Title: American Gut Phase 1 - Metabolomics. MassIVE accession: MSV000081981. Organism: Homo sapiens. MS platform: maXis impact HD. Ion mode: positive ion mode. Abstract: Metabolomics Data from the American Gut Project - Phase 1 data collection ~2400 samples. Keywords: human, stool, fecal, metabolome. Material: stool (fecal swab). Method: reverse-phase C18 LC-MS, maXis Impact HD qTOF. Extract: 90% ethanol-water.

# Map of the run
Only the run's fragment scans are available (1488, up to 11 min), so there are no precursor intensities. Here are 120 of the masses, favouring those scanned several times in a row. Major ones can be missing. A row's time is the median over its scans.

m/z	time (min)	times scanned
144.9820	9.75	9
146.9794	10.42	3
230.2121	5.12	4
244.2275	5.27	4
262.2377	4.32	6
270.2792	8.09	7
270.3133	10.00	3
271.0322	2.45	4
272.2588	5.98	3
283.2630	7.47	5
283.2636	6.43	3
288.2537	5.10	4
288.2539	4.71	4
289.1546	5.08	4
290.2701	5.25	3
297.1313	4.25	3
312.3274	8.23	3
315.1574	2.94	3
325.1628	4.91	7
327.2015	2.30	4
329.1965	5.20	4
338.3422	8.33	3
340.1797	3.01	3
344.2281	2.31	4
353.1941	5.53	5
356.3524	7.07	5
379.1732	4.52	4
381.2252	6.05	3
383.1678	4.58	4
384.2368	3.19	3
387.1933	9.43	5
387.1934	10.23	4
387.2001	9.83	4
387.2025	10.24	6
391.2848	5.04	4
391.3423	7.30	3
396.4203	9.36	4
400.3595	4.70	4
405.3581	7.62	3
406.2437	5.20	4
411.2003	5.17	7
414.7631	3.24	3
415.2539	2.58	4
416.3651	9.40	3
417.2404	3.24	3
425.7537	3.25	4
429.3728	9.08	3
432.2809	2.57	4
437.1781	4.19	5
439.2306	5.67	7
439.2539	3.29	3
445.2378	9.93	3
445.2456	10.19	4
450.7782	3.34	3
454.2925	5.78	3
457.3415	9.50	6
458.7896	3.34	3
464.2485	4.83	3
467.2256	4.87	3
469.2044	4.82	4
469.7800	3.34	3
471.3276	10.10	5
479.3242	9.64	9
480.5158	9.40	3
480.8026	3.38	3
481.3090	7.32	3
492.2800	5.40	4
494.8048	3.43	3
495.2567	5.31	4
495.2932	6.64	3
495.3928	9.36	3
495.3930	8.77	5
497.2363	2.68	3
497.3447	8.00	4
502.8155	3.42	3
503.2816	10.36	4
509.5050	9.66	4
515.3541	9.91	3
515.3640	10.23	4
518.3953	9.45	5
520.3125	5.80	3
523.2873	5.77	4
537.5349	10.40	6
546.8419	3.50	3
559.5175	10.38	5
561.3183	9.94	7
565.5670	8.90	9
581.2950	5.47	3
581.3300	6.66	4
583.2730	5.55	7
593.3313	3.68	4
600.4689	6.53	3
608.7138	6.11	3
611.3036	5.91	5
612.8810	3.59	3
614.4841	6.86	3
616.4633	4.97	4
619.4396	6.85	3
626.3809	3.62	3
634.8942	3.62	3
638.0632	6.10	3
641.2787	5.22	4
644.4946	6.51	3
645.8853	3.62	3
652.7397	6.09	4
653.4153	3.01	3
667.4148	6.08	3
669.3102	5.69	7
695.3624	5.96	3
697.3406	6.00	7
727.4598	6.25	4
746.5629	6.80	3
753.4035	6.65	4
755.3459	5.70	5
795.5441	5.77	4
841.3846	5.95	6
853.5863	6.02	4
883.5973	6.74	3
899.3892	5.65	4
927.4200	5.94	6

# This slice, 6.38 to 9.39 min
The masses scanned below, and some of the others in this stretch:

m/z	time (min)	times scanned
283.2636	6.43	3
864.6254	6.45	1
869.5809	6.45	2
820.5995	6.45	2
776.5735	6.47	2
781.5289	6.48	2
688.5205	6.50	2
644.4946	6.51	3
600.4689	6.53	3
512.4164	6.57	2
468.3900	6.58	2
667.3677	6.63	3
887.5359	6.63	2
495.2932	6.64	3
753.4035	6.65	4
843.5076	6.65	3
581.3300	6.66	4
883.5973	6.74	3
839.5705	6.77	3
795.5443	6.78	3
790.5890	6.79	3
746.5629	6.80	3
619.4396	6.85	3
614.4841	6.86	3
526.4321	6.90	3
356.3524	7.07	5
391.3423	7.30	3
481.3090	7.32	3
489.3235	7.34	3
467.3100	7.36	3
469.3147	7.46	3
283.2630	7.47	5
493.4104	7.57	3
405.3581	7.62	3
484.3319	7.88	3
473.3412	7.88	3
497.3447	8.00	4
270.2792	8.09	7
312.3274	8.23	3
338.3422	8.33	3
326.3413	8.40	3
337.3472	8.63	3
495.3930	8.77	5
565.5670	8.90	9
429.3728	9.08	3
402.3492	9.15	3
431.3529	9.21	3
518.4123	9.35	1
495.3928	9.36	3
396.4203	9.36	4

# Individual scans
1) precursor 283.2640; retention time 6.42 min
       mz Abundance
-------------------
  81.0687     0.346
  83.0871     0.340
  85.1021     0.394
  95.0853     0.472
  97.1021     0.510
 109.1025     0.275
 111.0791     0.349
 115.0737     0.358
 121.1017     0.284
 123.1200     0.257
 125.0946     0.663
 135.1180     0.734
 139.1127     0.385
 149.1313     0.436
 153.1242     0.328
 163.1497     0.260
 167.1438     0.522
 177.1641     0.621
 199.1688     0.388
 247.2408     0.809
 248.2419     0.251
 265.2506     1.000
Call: The ion is C18H35O2+. This scan alone may not settle the call.

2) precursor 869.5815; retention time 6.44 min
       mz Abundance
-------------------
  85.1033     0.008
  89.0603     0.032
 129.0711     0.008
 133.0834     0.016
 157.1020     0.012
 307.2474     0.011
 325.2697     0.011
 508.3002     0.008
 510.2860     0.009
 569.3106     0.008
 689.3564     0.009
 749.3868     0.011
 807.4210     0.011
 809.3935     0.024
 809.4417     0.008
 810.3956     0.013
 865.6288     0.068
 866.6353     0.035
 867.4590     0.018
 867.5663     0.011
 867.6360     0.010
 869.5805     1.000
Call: Ion formula probably C42H86NaO16+. This ion alone may not settle the call.

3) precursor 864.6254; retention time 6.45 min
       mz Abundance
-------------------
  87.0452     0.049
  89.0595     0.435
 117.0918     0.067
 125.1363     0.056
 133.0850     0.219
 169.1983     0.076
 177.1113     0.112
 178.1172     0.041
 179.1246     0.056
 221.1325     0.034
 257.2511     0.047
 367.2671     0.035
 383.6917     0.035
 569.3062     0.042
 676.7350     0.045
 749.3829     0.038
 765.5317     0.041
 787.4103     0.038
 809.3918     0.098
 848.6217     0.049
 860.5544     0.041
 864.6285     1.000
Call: Likely CCCCCCCCCCCCOCCOCCOCCOCCOCCOCCOCCOCCOCCOCCOCCOCCOCCOCCOCCO or a close isomer (C42H86O16, [M+NH4]+).
Assigned peaks:
- 89.0595 = C4H9O2+
- 117.0918 = C6H13O2+
- 221.1325 = C17H17+
- 367.2671 = C18H39O7+
- 765.5317 = C40H77O13+
- 864.6285 = precursor

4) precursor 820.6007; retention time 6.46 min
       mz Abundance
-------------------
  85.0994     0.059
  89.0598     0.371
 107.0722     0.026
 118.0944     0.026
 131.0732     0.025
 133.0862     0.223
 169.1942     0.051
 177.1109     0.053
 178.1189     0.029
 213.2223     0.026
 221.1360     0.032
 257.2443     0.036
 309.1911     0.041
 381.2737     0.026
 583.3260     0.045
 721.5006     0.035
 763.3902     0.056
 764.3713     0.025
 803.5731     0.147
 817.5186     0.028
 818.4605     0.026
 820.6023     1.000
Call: [M+NH4]+ of C40H82O15; a weak lead is CCCCCCCCCCCCOCCOCCOCCOCCOCCOCCOCCOCCOCCOCCOCCOCCOCCOCCO or something close to it. Class: Organooxygen compounds.
Assigned peaks:
- 89.0598 = C4H9O2+
- 169.1942 = C12H25+
- 309.1911 = C14H29O7+
- 803.5731 = C40H83O15+ loss of NH3
- 820.6023 = precursor
Candidates for C40H82O15 [M+NH4]+, with the chance of each:
- 0.44 CCCCCCCCCCCCOCCOCCOCCOCCOCCOCCOCCOCCOCCOCCOCCOCCOCCOCCO
- 0.56 something else

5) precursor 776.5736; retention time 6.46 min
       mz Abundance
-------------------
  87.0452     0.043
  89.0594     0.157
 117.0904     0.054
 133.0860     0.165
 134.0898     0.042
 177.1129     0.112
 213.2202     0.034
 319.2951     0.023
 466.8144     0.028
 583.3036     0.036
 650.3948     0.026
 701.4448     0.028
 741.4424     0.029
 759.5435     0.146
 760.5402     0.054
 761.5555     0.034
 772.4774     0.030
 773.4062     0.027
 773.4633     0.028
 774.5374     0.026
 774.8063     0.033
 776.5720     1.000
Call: Ion formula probably C38H82NO14+.
Assigned peaks:
- 89.0594 = C4H9O2+
- 117.0904 = C6H13O2+
- 213.2202 = C14H29O+
- 759.5435 = C38H79O14+ loss of NH3
- 760.5402 = C37H78NO14+ loss of CH4
- 776.5720 = precursor

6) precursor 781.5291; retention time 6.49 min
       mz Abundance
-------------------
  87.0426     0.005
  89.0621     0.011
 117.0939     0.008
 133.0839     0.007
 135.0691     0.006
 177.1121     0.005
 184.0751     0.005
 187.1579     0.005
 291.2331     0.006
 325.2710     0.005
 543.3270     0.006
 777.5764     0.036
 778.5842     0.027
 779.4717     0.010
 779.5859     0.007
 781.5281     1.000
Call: Ion formula probably C38H78NaO14+. This ion alone may not settle the call.

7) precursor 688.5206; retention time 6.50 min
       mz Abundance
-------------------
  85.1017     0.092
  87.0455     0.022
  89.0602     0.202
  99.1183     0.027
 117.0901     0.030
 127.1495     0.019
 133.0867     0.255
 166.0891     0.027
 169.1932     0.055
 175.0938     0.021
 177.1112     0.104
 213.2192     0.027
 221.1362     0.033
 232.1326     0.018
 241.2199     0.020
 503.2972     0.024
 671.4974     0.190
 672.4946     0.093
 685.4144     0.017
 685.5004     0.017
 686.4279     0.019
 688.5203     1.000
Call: The ion is C34H74NO12+. This scan alone may not settle the call.

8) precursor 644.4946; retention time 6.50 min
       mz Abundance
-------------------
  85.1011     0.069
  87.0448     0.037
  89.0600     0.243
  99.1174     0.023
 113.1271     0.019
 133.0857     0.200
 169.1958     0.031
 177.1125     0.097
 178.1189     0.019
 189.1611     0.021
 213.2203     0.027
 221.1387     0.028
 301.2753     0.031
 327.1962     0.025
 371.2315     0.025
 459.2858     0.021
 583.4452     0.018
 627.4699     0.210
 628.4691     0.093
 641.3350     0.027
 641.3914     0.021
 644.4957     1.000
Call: [M+NH4]+ of C32H66O11; a weak lead is CCCCCCCCCCCCOCCOCCOCCOCCOCCOCCOCCOCCOCCOCCO or something close to it. Class: Organooxygen compounds.
Assigned peaks:
- 85.1011 = C6H13+
- 87.0448 = C4H7O2+
- 89.0600 = C4H9O2+
- 99.1174 = C7H15+
- 169.1958 = C12H25+
- 213.2203 = C14H29O+
- 221.1387 = C10H21O5+
- 301.2753 = C21H35N+•
- 327.1962 = C21H27O3+
- 627.4699 = C32H67O11+ loss of NH3
- 644.4957 = precursor

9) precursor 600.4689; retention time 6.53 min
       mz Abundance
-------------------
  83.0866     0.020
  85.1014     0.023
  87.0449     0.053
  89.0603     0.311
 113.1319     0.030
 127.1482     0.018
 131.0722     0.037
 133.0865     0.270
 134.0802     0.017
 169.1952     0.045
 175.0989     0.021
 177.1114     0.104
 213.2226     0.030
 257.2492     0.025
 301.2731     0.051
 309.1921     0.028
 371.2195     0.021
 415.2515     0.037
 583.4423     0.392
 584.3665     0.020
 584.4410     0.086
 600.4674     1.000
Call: Likely Polidocanol, CCCCCCCCCCCCOCCOCCOCCOCCOCCOCCOCCOCCOCCO or a close isomer (C30H62O10, [M+NH4]+). Class: Organooxygen compounds.
Assigned peaks:
- 85.1014 = C6H13+
- 89.0603 = C4H9O2+
- 113.1319 = C8H17+
- 127.1482 = C9H19+
- 169.1952 = C12H25+
- 301.2731 = C18H37O3+
- 415.2515 = C18H39O10+
- 583.4423 = C30H63O10+ loss of NH3
- 600.4674 = precursor

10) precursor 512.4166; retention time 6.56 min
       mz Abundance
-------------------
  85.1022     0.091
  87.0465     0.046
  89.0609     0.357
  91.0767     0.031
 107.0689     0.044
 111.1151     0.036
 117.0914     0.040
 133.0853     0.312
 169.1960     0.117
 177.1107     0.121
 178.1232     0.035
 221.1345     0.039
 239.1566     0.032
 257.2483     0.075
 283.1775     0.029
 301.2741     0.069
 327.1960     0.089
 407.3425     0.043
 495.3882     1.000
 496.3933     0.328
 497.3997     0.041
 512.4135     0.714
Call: Likely formula C26H54O8 ([M+NH4]+, ion C26H58NO8+). This scan alone may not settle the call.
Assigned peaks:
- 257.2483 = C16H33O2+
- 495.3882 = C26H55O8+ loss of NH3
- 512.4135 = precursor
Candidates for C26H54O8 [M+NH4]+, with the chance of each:
- 0.24 Dodecylheptaglycol, CCCCCCCCCCCCOCCOCCOCCOCCOCCOCCOCCO
- 0.76 something else

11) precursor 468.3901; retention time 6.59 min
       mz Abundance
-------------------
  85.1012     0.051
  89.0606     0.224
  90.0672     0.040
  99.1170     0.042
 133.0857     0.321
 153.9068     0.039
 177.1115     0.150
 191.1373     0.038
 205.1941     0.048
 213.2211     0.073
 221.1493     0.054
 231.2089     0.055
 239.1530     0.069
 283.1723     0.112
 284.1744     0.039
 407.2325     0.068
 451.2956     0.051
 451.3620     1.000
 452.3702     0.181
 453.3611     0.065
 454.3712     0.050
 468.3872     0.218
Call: [M+NH4]+ of C24H50O7; a weak lead is Hexaethylene glycol monododecyl ether, CCCCCCCCCCCCOCCOCCOCCOCCOCCOCCO or something close to it. Class: Organooxygen compounds.
Assigned peaks:
- 85.1012 = C6H13+
- 99.1170 = C7H15+
- 205.1941 = C15H25+
- 213.2211 = C14H29O+
- 231.2089 = C17H27+
- 451.3620 = C24H51O7+ loss of NH3
- 468.3872 = precursor

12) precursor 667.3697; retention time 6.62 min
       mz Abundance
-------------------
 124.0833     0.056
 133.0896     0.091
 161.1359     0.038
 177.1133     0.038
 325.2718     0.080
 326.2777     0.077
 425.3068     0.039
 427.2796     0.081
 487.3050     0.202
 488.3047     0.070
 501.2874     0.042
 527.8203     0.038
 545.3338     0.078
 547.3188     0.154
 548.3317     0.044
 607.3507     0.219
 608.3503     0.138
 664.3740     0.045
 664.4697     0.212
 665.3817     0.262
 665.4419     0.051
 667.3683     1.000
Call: Precursor loses C6H12O6 to 487.3050. No confident formula. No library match.

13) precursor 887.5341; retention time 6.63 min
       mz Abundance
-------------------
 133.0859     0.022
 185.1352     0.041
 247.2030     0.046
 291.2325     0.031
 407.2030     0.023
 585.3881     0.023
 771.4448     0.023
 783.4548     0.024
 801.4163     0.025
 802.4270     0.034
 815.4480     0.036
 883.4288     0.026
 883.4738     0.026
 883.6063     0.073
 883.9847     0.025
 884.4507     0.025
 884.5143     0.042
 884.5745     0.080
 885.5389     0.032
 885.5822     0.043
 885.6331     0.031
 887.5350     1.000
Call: No confident formula. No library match.

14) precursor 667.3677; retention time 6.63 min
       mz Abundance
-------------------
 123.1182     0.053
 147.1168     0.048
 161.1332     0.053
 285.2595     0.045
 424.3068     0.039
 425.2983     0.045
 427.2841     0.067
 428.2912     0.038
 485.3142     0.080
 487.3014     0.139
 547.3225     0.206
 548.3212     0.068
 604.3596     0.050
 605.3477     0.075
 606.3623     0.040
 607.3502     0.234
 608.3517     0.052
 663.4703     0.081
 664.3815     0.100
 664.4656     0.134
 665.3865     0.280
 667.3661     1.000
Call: Precursor loses C6H12O6 to 487.3014. Low-mass fragments fit 147.1168 C11H15+. No confident formula. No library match.

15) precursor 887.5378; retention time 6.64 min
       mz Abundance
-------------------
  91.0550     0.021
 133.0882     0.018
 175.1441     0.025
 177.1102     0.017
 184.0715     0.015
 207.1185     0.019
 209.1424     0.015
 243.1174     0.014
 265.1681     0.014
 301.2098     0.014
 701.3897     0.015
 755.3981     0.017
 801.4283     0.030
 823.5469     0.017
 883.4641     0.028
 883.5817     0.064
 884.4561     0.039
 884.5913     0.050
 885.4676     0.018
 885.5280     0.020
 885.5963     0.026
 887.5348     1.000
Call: Low-mass fragments fit 91.0550 C7H7+. No confident formula. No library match.

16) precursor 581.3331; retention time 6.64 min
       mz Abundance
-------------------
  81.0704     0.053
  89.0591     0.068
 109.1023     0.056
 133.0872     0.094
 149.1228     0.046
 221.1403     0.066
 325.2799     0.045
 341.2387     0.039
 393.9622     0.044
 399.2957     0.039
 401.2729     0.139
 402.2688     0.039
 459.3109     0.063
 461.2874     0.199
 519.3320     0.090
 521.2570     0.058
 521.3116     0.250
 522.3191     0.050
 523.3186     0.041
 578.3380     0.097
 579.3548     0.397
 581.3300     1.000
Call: Ion formula probably C29H50NaO10+. This scan alone may not settle the call.

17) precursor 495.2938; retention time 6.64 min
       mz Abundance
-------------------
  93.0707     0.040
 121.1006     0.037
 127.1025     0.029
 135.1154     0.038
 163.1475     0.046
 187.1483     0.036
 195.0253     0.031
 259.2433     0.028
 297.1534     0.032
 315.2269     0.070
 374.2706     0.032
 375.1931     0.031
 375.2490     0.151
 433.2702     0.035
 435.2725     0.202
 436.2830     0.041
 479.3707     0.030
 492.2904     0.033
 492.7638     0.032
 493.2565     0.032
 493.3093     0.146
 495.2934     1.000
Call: Ion formula probably C25H44NaO8+. This scan alone may not settle the call.

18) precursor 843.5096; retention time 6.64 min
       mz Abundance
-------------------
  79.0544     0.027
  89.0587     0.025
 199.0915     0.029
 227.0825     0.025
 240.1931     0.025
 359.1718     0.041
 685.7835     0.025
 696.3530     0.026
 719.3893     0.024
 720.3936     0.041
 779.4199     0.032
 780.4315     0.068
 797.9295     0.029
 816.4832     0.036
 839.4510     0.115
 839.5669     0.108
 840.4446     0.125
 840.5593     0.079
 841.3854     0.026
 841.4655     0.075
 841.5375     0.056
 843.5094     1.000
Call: Low-mass fragments fit 89.0587 C4H9O2+, 79.0544 C6H7+. No confident formula. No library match.

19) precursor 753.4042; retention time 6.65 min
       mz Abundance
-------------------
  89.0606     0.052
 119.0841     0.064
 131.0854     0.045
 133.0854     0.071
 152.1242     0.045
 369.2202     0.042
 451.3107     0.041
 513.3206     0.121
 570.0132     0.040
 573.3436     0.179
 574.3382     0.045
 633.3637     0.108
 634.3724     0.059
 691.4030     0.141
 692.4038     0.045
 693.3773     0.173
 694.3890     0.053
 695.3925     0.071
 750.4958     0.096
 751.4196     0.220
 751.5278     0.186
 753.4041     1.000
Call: Low-mass fragments fit 131.0854 C10H11+. No confident formula. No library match.

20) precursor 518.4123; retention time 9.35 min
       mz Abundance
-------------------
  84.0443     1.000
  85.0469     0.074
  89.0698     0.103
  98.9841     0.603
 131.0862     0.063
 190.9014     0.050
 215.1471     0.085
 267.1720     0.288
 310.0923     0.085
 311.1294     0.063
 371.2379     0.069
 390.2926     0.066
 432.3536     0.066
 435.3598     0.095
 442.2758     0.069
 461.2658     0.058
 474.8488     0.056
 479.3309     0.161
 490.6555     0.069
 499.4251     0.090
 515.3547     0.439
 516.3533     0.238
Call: Low-mass fragments fit 131.0862 C10H11+, 89.0698 C3H9N2O+, 84.0443 C4H6NO+. No confident formula. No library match.

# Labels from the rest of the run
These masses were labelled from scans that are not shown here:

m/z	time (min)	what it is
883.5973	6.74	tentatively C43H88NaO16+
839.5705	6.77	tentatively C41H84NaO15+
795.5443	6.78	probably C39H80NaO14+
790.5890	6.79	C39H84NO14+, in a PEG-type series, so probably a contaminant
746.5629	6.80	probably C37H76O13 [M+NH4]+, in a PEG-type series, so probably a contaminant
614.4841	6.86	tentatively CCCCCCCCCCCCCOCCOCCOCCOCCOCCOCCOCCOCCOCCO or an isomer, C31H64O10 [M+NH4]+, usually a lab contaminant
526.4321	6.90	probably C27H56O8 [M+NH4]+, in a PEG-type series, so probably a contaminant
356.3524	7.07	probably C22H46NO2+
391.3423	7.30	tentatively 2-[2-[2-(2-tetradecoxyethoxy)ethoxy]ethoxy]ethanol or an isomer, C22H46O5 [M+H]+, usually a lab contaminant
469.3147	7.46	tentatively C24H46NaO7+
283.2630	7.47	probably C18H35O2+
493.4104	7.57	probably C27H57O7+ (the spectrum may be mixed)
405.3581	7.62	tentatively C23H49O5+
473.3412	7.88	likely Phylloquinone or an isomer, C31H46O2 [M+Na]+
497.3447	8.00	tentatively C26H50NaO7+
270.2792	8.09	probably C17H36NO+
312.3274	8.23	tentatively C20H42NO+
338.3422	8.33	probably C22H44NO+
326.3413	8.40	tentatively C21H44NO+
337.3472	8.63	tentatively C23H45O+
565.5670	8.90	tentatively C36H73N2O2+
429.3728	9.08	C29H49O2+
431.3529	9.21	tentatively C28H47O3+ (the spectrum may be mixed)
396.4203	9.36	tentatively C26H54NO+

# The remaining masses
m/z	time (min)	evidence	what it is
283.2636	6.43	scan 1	probably C18H35O2+
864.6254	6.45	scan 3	likely CCCCCCCCCCCCOCCOCCOCCOCCOCCOCCOCCOCCOCCOCCOCCOCCOCCOCCOCCO or an isomer, C42H86O16 [M+NH4]+, usually a lab contaminant
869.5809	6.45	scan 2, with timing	probably [M+Na]+ of the molecule that gives 864.6254 (C42H86O16), usually a lab contaminant
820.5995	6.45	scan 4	tentatively CCCCCCCCCCCCOCCOCCOCCOCCOCCOCCOCCOCCOCCOCCOCCOCCOCCOCCO or an isomer, C40H82O15 [M+NH4]+, usually a lab contaminant
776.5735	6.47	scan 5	tentatively C38H82NO14+, in a PEG-type series, so probably a contaminant
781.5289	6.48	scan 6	tentatively C38H78NaO14+
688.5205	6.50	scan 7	probably C34H74NO12+, in a PEG-type series, so probably a contaminant
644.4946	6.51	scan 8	tentatively CCCCCCCCCCCCOCCOCCOCCOCCOCCOCCOCCOCCOCCOCCO or an isomer, C32H66O11 [M+NH4]+, usually a lab contaminant
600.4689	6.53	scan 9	likely Polidocanol or an isomer, C30H62O10 [M+NH4]+, usually a lab contaminant
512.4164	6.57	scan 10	probably C26H54O8 [M+NH4]+, in a PEG-type series, so probably a contaminant
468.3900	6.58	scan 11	tentatively Hexaethylene glycol monododecyl ether or an isomer, C24H50O7 [M+NH4]+, usually a lab contaminant
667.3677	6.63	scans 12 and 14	unlabelled
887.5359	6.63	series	probably an ethoxylated polymer, one of a series 44.026 Da apart in neutral mass
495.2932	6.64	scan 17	tentatively C25H44NaO8+
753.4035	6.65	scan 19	unlabelled
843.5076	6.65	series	probably an ethoxylated polymer, one of a series 44.026 Da apart in neutral mass
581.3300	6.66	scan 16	tentatively C29H50NaO10+
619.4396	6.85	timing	probably [M+Na]+ of the molecule that gives 614.4841 (tentatively CCCCCCCCCCCCCOCCOCCOCCOCCOCCOCCOCCOCCOCCO or an isomer), usually a lab contaminant
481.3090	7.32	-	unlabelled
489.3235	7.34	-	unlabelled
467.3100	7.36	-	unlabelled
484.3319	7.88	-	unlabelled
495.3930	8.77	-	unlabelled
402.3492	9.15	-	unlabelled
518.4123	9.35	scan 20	unlabelled
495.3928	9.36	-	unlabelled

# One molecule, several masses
- At 6.45 min, 2 masses probably come from one molecule, likely CCCCCCCCCCCCOCCOCCOCCOCCOCCOCCOCCOCCOCCOCCOCCOCCOCCOCCOCCO or an isomer (C42H86O16), usually a lab contaminant: 864.6254 [M+NH4]+ and 869.5809 [M+Na]+.
- At 6.86 min, 2 masses probably come from one molecule, tentatively CCCCCCCCCCCCCOCCOCCOCCOCCOCCOCCOCCOCCOCCO or an isomer (C31H64O10), usually a lab contaminant: 614.4841 [M+NH4]+ and 619.4396 [M+Na]+.